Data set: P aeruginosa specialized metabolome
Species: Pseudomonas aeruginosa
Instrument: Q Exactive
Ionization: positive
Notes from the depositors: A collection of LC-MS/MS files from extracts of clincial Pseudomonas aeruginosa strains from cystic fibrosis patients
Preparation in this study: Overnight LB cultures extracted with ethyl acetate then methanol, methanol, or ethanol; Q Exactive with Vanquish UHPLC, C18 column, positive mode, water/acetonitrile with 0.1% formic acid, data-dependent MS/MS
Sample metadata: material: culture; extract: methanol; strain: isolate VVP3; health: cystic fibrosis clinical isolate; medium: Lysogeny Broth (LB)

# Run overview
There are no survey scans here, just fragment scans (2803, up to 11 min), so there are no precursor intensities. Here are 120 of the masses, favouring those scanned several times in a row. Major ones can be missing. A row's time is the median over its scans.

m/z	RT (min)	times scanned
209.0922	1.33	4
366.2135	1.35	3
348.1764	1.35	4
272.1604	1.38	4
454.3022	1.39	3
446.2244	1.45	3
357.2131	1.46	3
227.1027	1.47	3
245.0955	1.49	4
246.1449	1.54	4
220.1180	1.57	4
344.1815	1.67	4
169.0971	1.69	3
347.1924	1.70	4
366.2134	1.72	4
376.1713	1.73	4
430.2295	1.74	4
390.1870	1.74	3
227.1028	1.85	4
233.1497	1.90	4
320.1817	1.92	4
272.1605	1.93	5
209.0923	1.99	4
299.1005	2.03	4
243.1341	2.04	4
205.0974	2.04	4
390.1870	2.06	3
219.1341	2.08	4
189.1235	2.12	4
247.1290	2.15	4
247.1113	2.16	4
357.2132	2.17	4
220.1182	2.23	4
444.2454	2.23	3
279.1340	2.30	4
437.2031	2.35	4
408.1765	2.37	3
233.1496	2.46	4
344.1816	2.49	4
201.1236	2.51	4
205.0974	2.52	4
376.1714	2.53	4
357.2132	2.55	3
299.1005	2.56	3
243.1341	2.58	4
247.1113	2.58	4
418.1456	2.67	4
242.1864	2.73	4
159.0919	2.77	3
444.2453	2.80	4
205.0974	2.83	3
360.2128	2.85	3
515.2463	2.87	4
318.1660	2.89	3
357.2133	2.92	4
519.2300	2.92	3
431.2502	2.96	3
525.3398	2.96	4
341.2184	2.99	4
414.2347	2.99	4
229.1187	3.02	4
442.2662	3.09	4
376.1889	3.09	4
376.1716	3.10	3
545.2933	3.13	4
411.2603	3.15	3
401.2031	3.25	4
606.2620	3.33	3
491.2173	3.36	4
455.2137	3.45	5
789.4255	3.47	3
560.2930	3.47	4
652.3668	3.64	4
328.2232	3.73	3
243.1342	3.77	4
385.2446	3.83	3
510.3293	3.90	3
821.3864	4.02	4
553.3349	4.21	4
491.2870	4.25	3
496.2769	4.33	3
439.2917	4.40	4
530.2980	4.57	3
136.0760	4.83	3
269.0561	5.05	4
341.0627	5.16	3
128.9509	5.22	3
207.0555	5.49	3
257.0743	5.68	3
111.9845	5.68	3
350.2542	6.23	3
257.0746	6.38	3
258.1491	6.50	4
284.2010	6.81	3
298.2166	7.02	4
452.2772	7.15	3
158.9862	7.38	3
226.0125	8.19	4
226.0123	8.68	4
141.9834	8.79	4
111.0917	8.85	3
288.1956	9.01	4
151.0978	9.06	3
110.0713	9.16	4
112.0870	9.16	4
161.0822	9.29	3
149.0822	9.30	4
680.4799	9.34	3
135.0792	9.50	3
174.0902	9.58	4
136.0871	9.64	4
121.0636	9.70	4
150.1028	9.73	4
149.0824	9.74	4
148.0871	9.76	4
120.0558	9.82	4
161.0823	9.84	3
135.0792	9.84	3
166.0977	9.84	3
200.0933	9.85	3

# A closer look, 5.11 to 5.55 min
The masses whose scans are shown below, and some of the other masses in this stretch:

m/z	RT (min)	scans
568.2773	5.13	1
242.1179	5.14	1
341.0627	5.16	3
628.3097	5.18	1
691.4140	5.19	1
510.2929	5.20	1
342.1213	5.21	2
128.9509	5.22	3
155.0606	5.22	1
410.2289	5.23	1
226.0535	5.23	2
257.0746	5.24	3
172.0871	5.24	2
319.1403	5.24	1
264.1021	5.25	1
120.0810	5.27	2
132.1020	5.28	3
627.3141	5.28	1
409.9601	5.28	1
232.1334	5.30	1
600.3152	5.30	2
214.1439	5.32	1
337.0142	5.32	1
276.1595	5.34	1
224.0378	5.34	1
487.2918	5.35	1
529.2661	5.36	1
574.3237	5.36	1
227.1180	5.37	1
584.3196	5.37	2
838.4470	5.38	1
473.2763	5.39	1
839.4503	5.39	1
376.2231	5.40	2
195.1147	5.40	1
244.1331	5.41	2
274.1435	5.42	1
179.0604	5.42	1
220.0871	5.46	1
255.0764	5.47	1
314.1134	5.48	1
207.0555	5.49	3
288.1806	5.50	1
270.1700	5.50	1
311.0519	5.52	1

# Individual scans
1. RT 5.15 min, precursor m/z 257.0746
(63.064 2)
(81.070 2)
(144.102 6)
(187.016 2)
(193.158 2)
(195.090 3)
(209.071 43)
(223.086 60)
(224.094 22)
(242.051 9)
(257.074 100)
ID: Likely formula C14H12N2OS ([M+H]+, ion C14H13N2OS+).
Annotated peaks:
m/z 81.070 C6H9+
m/z 209.071 C13H9N2O+ loss of CH4S
m/z 223.086 C14H11N2O+ loss of H2S
m/z 224.094 C14H12N2O+•
m/z 242.051 C13H10N2OS+•
m/z 257.074 C14H13N2OS+ (precursor)

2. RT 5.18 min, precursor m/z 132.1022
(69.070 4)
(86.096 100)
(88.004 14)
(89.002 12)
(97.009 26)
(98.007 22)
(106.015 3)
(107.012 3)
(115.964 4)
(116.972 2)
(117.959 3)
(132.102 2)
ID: Likely formula C6H13NO2 ([M+H]+, ion C6H14NO2+). Likely class: Carboxylic acids and derivatives.
Candidates for C6H13NO2 [M+H]+, with the chance of each:
Leucine, CC(C)CC(N)C(=O)O (13%)
Isoleucine, CCC(C)C(N)C(=O)O (6%)
Norleucine, CCCCC(N)C(=O)O (4%)
none of these (77%)
Annotated peaks:
m/z 86.096 C5H12N+ loss of CH2O2
m/z 132.102 C6H14NO2+ (precursor)

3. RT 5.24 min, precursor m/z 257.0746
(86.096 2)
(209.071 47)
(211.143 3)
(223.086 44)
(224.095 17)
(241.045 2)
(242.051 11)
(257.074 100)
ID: Likely formula C14H12N2OS ([M+H]+, ion C14H13N2OS+).
Annotated peaks:
m/z 209.071 C13H9N2O+ loss of CH4S
m/z 223.086 C14H11N2O+ loss of H2S
m/z 224.095 C14H12N2O+•
m/z 242.051 C13H10N2OS+•
m/z 257.074 C14H13N2OS+ (precursor)

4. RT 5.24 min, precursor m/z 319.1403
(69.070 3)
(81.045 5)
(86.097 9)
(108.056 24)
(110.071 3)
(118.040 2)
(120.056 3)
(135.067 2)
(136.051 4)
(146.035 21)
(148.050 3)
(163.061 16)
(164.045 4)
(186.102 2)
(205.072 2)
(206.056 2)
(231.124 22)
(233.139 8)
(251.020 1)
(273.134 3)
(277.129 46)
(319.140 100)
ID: Likely formula C15H18N4O4 ([M+H]+, ion C15H19N4O4+).
Annotated peaks:
m/z 69.070 C5H9+
m/z 81.045 C4H5N2+
m/z 86.097 C5H12N+
m/z 108.056 C5H6N3+
m/z 110.071 C5H8N3+
m/z 120.056 C6H6N3+
m/z 136.051 C6H6N3O+
m/z 146.035 C7H4N3O+
m/z 148.050 C7H6N3O+
m/z 163.061 C7H7N4O+
m/z 164.045 C7H6N3O2+
m/z 186.102 C11H12N3+
m/z 205.072 C9H9N4O2+
m/z 206.056 C9H8N3O3+
m/z 231.124 C12H15N4O+ loss of C3H4O3
m/z 233.139 C12H17N4O+ loss of C3H2O3
m/z 273.134 C14H17N4O2+ loss of CH2O2
m/z 277.129 C13H17N4O3+ loss of C2H2O
m/z 319.140 C15H19N4O4+ (precursor)

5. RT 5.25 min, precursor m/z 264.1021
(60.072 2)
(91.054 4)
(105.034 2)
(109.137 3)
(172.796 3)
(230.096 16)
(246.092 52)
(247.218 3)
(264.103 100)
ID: Ion formula C17H14NO2+; adduct and structure open.
Annotated peaks:
m/z 91.054 C7H7+
m/z 105.034 C7H5O+
m/z 246.092 C17H12NO+ loss of H2O
m/z 264.103 C17H14NO2+ (precursor)

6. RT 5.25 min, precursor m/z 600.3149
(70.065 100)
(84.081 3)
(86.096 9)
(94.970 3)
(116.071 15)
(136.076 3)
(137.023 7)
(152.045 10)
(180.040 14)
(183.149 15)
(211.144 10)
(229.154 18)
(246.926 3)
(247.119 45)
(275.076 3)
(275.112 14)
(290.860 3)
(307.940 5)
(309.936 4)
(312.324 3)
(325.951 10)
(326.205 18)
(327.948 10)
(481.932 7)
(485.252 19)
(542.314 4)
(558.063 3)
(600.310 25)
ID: Tentative composition C29H42N7O7+.
Annotated peaks:
m/z 70.065 C4H8N+
m/z 86.096 C5H12N+
m/z 116.071 C5H10NO2+
m/z 137.023 C7H5O3+
m/z 152.045 C6H6N3O2+
m/z 180.040 C7H6N3O3+
m/z 183.149 C10H19N2O+
m/z 211.144 C11H19N2O2+
m/z 229.154 C11H21N2O3+
m/z 247.119 C12H15N4O2+
m/z 275.112 C12H19O7+
m/z 485.252 C24H33N6O5+
m/z 600.310 C29H42N7O7+ (precursor)

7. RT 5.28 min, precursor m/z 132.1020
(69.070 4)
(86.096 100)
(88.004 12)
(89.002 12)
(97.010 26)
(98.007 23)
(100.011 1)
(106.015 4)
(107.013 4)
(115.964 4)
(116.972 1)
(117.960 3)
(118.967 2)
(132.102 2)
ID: Likely formula C6H13NO2 ([M+H]+, ion C6H14NO2+). Likely class: Carboxylic acids and derivatives.
Candidates for C6H13NO2 [M+H]+, with the chance of each:
Leucine, CC(C)CC(N)C(=O)O (13%)
Isoleucine, CCC(C)C(N)C(=O)O (6%)
Norleucine, CCCCC(N)C(=O)O (4%)
none of these (77%)
Annotated peaks:
m/z 86.096 C5H12N+ loss of CH2O2
m/z 132.102 C6H14NO2+ (precursor)

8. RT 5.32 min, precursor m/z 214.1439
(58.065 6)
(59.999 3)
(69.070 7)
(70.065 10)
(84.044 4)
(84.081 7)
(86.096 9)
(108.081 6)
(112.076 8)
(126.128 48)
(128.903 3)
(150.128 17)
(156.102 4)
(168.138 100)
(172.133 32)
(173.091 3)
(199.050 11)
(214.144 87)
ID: Likely formula C11H19NO3 ([M+H]+, ion C11H20NO3+). Likely class: Carboxylic acids and derivatives.
Candidates for C11H19NO3 [M+H]+, with the chance of each:
4-methyl-2-[[(Z)-4-oxopent-2-en-2-yl]amino]pentanoic acid, CC(=O)C=C(C)NC(CC(C)C)C(=O)O (30%)
CCC(C)C(NC(C)=CC(C)=O)C(=O)O (in silico) (3%)
none of these (67%)
Annotated peaks:
m/z 58.065 C3H8N+
m/z 69.070 C5H9+
m/z 70.065 C4H8N+
m/z 84.044 C4H6NO+
m/z 84.081 C5H10N+
m/z 86.096 C5H12N+
m/z 108.081 C7H10N+
m/z 112.076 C6H10NO+
m/z 126.128 C8H16N+ loss of C3H4O3
m/z 150.128 C10H16N+ loss of CH2O2 + H2O
m/z 168.138 C10H18NO+ loss of CH2O2
m/z 172.133 C9H18NO2+ loss of C2H2O
m/z 214.144 C11H20NO3+ (precursor)

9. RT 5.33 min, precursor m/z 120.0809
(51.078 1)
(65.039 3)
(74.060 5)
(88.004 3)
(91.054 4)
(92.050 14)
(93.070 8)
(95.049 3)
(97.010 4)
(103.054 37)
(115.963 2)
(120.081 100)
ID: Ion formula C8H10N+; adduct and structure open. Likely class: Organonitrogen compounds. Possibly formed in the source.
Annotated peaks:
m/z 65.039 C5H5+ loss of C3H5N
m/z 91.054 C7H7+ loss of CH3N
m/z 92.050 C6H6N+ loss of C2H4
m/z 93.070 C7H9+ loss of HCN
m/z 103.054 C8H7+ loss of NH3
m/z 120.081 C8H10N+ (precursor)

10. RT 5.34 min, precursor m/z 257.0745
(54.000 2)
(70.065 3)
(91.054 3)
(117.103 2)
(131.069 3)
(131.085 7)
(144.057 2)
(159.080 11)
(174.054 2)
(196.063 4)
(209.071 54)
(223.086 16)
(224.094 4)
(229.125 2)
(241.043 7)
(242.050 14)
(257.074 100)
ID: Likely formula C14H12N2OS ([M+H]+, ion C14H13N2OS+).
Annotated peaks:
m/z 70.065 C4H8N+
m/z 91.054 C7H7+
m/z 131.085 C10H11+
m/z 159.080 C11H11O+ loss of C3H2N2S
m/z 209.071 C13H9N2O+ loss of CH4S
m/z 223.086 C14H11N2O+ loss of H2S
m/z 241.043 C13H9N2OS+ loss of CH4
m/z 242.050 C13H10N2OS+•
m/z 257.074 C14H13N2OS+ (precursor)

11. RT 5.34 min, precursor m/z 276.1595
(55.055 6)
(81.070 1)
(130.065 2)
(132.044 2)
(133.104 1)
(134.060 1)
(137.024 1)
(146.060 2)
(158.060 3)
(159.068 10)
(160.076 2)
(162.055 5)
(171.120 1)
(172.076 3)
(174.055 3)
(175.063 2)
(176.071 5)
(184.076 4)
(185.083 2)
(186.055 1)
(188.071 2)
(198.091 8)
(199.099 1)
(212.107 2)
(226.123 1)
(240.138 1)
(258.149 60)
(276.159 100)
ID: Likely formula C16H21NO3 ([M+H]+, ion C16H22NO3+). Likely class: Quinolines and derivatives.
Annotated peaks:
m/z 55.055 C4H7+
m/z 158.060 C10H8NO+
m/z 159.068 C10H9NO+•
m/z 162.055 C9H8NO2+
m/z 172.076 C11H10NO+
m/z 174.055 C10H8NO2+
m/z 176.071 C10H10NO2+
m/z 198.091 C13H12NO+
m/z 258.149 C16H20NO2+ loss of H2O
m/z 276.159 C16H22NO3+ (precursor)

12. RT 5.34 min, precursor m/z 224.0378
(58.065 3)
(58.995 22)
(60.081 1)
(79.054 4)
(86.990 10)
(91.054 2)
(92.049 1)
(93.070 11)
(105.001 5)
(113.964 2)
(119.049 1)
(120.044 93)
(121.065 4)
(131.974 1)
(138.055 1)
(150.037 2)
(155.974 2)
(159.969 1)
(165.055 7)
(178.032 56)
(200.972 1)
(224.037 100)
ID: Putatively Dihydroaeruginoic acid (C10H9NO3S, [M+H]+): O=C(O)C1CSC(c2ccccc2O)=N1.
Annotated peaks:
m/z 58.995 C2H3S+
m/z 86.990 C3H3OS+
m/z 105.001 C3H5O2S+
m/z 120.044 C7H6NO+
m/z 150.037 C8H8NS+ loss of C2H2O3
m/z 178.032 C9H8NOS+ loss of CH2O2
m/z 224.037 C10H10NO3S+ (precursor)

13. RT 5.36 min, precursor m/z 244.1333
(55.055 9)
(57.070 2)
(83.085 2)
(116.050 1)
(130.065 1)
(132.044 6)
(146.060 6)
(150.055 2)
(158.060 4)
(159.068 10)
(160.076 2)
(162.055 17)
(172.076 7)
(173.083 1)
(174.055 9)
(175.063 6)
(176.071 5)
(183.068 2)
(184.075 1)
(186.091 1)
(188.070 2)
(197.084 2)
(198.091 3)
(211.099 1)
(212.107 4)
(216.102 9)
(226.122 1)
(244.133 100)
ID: Ion formula C15H18NO2+; adduct and structure open.
Annotated peaks:
m/z 55.055 C4H7+
m/z 57.070 C4H9+
m/z 83.085 C6H11+
m/z 130.065 C9H8N+
m/z 132.044 C8H6NO+
m/z 146.060 C9H8NO+ loss of C6H10O
m/z 150.055 C8H8NO2+ loss of C7H10
m/z 158.060 C10H8NO+ loss of C5H10O
m/z 159.068 C10H9NO+•
m/z 160.076 C10H10NO+ loss of C5H8O
m/z 162.055 C9H8NO2+ loss of C6H10
m/z 172.076 C11H10NO+ loss of C4H8O
m/z 174.055 C10H8NO2+ loss of C5H10
m/z 175.063 C10H9NO2+•
m/z 176.071 C10H10NO2+ loss of C5H8
m/z 183.068 C12H9NO+•
m/z 184.075 C12H10NO+ loss of C3H8O
m/z 186.091 C12H12NO+ loss of C3H6O
m/z 188.070 C11H10NO2+ loss of C4H8
m/z 197.084 C13H11NO+•
m/z 198.091 C13H12NO+ loss of C2H6O
m/z 212.107 C14H14NO+ loss of CH4O
m/z 216.102 C13H14NO2+ loss of C2H4
m/z 226.122 C15H16NO+ loss of H2O
m/z 244.133 C15H18NO2+ (precursor)

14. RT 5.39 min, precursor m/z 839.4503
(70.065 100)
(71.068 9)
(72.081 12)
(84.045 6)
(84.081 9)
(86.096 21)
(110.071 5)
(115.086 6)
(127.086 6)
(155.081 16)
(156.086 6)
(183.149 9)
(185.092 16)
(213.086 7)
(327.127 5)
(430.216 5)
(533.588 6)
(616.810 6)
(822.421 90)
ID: Likely formula C41H56N8O10 ([M+NH4]+, ion C41H60N9O10+). What was isolated is the M+1 isotope of that ion.

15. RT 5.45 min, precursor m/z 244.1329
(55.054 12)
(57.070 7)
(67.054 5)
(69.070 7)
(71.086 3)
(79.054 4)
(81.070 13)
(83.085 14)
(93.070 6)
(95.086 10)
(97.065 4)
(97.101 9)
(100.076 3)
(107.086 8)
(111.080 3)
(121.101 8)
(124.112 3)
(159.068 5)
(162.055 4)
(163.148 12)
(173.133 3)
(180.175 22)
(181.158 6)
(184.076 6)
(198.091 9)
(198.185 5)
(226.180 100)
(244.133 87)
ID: Ion formula C15H18NO2+; adduct and structure open. A better scan would help confirm this. Much of the strong signal is not assigned to this ion.

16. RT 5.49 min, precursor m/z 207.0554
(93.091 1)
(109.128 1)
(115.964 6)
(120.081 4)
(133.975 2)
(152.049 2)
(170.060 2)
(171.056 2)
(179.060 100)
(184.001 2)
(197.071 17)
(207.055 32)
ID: Ion formula C13H7N2O+; adduct and structure open.
Annotated peaks:
m/z 179.060 C12H7N2+ loss of CO
m/z 207.055 C13H7N2O+ (precursor)

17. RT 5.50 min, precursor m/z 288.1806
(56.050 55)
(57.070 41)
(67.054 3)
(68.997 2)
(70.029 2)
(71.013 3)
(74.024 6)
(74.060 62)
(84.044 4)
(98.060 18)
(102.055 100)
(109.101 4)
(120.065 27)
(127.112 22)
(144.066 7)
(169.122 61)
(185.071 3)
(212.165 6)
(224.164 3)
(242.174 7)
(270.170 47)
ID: Likely formula C14H25NO5 ([M+H]+, ion C14H26NO5+). Likely class: Carboxylic acids and derivatives.
Candidates for C14H25NO5 [M+H]+, with the chance of each:
4-hydroxy-2-(3-oxodecanoylamino)butanoic acid, CCCCCCCC(=O)CC(=O)NC(CCO)C(=O)O (in silico) (10%)
none of these (90%)
Annotated peaks:
m/z 56.050 C3H6N+
m/z 57.070 C4H9+
m/z 74.024 C2H4NO2+
m/z 74.060 C3H8NO+
m/z 98.060 C5H8NO+
m/z 102.055 C4H8NO2+
m/z 120.065 C4H10NO3+
m/z 127.112 C8H15O+
m/z 144.066 C6H10NO3+
m/z 169.122 C10H17O2+
m/z 212.165 C12H22NO2+ loss of C2H4O3
m/z 242.174 C13H24NO3+ loss of CH2O2
m/z 270.170 C14H24NO4+ loss of H2O

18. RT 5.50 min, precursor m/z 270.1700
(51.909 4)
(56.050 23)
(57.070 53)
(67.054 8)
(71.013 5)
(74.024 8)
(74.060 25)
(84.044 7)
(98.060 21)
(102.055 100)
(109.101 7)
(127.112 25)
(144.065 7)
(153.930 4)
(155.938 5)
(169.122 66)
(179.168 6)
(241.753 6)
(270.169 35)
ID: Appears at about the same time as scan 17, and together they fit one molecule, C14H25NO5, as [M+H]+ there and [M+H-H2O]+ here. That would make the ion C14H24NO4+.
Annotated peaks:
m/z 56.050 C3H6N+
m/z 57.070 C4H9+
m/z 67.054 C5H7+
m/z 71.013 C3H3O2+
m/z 74.024 C2H4NO2+
m/z 74.060 C3H8NO+
m/z 84.044 C4H6NO+
m/z 98.060 C5H8NO+
m/z 102.055 C4H8NO2+
m/z 109.101 C8H13+
m/z 127.112 C8H15O+
m/z 144.065 C6H10NO3+
m/z 169.122 C10H17O2+
m/z 270.169 C14H24NO4+ (precursor)

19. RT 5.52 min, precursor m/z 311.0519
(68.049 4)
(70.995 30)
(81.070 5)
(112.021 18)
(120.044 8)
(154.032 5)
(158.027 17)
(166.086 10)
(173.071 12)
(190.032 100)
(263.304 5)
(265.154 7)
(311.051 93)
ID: [M+H]+ of C13H14N2O3S2, probably O=C(O)C1CSC(C2CSC(c3ccccc3O)=N2)N1. Likely class: Carboxylic acids and derivatives.
Candidates for C13H14N2O3S2 [M+H]+, with the chance of each:
O=C(O)C1CSC(C2CSC(c3ccccc3O)=N2)N1 (73%)
none of these (27%)
Annotated peaks:
m/z 70.995 C3H3S+
m/z 81.070 C6H9+
m/z 112.021 C5H6NS+
m/z 120.044 C7H6NO+
m/z 154.032 C7H8NOS+
m/z 158.027 C6H8NO2S+
m/z 166.086 C9H12NO2+
m/z 173.071 C10H9N2O+
m/z 190.032 C10H8NOS+
m/z 311.051 C13H15N2O3S2+ (precursor)

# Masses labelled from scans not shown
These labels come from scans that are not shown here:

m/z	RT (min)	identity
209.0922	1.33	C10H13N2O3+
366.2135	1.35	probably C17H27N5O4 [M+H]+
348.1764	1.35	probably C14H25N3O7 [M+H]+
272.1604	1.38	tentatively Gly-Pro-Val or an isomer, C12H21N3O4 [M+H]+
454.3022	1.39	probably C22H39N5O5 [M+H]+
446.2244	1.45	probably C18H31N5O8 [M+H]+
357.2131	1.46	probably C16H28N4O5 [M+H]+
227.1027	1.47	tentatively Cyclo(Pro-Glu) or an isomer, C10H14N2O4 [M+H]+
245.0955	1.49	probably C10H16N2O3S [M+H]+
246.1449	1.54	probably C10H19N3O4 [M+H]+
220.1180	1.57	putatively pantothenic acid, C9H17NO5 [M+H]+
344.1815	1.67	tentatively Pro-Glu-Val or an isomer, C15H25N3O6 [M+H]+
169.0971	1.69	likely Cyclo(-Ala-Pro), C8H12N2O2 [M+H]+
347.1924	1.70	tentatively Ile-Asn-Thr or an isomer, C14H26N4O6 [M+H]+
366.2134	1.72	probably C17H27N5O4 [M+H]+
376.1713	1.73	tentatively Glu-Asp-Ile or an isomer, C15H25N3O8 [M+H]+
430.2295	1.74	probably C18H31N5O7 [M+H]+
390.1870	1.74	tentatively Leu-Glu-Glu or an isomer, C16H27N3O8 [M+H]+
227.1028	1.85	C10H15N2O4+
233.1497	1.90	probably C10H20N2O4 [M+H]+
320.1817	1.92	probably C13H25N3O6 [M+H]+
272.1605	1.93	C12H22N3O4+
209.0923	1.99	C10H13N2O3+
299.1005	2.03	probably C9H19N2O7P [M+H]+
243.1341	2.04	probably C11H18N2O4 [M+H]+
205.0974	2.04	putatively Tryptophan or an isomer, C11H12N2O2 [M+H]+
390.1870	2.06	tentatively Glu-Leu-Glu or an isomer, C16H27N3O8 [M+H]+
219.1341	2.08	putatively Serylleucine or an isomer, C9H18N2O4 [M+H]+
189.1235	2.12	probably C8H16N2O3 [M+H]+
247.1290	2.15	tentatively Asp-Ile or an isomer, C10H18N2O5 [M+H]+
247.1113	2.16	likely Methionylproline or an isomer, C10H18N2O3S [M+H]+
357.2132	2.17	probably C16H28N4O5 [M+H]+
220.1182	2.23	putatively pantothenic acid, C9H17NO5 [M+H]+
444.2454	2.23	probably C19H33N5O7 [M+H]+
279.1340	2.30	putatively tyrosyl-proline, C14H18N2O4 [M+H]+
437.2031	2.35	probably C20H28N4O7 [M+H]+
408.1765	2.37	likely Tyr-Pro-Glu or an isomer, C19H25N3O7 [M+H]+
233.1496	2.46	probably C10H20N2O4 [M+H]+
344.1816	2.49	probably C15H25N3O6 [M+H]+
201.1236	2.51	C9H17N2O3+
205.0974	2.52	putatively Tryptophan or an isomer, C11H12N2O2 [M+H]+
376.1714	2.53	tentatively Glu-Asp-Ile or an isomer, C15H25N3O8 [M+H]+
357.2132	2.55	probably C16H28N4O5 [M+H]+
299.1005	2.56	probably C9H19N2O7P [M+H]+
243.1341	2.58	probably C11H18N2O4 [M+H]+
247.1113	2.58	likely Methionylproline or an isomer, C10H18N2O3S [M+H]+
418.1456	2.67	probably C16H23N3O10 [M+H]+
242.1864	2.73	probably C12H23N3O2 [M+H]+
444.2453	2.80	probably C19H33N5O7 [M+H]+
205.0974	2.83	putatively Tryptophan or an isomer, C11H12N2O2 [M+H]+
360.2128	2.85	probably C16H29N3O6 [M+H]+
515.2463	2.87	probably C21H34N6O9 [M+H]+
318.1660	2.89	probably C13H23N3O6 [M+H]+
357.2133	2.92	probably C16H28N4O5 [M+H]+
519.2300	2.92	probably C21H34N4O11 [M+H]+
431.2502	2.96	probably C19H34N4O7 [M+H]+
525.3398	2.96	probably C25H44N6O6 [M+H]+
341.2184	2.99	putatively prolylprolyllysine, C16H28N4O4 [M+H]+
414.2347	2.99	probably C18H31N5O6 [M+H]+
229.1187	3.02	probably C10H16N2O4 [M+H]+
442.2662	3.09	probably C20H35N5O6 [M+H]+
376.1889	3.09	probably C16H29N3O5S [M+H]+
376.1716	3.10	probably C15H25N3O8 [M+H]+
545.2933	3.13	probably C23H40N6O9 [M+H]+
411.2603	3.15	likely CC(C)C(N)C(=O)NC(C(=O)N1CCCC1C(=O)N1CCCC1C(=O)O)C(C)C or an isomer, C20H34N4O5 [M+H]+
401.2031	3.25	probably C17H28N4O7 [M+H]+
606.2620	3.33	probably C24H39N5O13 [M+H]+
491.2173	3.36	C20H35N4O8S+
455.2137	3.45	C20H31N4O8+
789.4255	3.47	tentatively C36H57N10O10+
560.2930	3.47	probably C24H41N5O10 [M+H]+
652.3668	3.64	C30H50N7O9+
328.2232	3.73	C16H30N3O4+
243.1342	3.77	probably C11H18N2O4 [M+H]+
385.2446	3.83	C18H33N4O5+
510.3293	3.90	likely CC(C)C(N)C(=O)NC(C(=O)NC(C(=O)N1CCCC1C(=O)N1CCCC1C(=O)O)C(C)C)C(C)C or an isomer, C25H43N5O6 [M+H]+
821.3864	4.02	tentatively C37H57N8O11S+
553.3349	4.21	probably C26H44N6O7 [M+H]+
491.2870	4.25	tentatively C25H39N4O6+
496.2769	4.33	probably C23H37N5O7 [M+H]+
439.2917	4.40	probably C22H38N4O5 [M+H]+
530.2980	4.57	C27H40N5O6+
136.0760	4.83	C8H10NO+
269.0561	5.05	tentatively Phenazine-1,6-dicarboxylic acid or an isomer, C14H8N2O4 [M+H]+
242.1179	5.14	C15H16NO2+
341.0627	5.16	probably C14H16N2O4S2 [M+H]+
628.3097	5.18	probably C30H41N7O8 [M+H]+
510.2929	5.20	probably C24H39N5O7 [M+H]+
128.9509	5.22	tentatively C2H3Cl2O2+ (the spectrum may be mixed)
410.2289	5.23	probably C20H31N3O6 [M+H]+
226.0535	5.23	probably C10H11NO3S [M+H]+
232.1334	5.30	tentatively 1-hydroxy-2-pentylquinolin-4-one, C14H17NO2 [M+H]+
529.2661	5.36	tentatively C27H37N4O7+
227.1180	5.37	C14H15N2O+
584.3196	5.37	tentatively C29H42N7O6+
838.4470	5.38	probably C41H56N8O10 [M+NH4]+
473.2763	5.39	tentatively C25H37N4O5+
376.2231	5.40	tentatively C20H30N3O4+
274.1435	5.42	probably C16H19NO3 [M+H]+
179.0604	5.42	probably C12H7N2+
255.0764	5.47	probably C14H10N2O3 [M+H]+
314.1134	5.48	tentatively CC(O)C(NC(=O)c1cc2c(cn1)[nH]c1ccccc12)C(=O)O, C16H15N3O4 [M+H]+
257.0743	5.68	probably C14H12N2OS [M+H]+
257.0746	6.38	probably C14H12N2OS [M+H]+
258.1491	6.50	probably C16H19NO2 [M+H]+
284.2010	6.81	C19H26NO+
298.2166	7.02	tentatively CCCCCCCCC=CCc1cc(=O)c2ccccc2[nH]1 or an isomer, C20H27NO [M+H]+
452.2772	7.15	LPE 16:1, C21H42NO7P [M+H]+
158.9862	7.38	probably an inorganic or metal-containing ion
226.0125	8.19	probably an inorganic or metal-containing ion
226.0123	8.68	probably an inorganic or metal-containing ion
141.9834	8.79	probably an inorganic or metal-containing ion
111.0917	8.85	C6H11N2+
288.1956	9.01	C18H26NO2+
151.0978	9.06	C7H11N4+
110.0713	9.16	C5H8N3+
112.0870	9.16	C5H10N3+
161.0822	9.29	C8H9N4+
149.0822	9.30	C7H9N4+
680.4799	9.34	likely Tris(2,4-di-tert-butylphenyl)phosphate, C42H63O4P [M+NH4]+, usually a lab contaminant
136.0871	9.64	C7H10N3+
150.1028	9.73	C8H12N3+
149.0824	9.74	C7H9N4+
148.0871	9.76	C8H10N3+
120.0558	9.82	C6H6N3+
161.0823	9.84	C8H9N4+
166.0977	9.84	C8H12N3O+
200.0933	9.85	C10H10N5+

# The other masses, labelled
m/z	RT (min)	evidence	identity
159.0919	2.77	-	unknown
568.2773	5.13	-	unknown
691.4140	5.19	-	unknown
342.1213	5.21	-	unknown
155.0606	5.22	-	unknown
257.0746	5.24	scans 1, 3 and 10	probably C14H12N2OS [M+H]+
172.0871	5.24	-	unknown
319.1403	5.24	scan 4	probably C15H18N4O4 [M+H]+
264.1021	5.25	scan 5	C17H14NO2+
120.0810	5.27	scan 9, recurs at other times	C8H10N+ (perhaps background, or a peak's tail)
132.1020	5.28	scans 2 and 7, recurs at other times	probably C6H13NO2 [M+H]+ (perhaps background, or a peak's tail)
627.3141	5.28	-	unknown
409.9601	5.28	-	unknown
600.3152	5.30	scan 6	tentatively C29H42N7O7+
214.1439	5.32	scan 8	probably C11H19NO3 [M+H]+
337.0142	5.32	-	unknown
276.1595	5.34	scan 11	probably C16H21NO3 [M+H]+
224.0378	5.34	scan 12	putatively Dihydroaeruginoic acid, C10H9NO3S [M+H]+
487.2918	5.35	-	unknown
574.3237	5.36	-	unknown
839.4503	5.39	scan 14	perhaps an isotope peak of C41H60N9O10+
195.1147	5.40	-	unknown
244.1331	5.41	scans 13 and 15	C15H18NO2+
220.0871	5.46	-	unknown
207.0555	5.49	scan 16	C13H7N2O+
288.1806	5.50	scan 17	probably C14H25NO5 [M+H]+
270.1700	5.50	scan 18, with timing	probably [M+H-H2O]+ of the molecule that gives 288.1806 (C14H25NO5)
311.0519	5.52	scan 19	likely O=C(O)C1CSC(C2CSC(c3ccccc3O)=N2)N1, C13H14N2O3S2 [M+H]+
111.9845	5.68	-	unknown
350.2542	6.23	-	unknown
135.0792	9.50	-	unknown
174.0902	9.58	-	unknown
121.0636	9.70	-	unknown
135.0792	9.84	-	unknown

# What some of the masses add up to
- At 5.50 min, 2 masses probably come from one molecule, C14H25NO5: 288.1806 [M+H]+ and 270.1700 [M+H-H2O]+.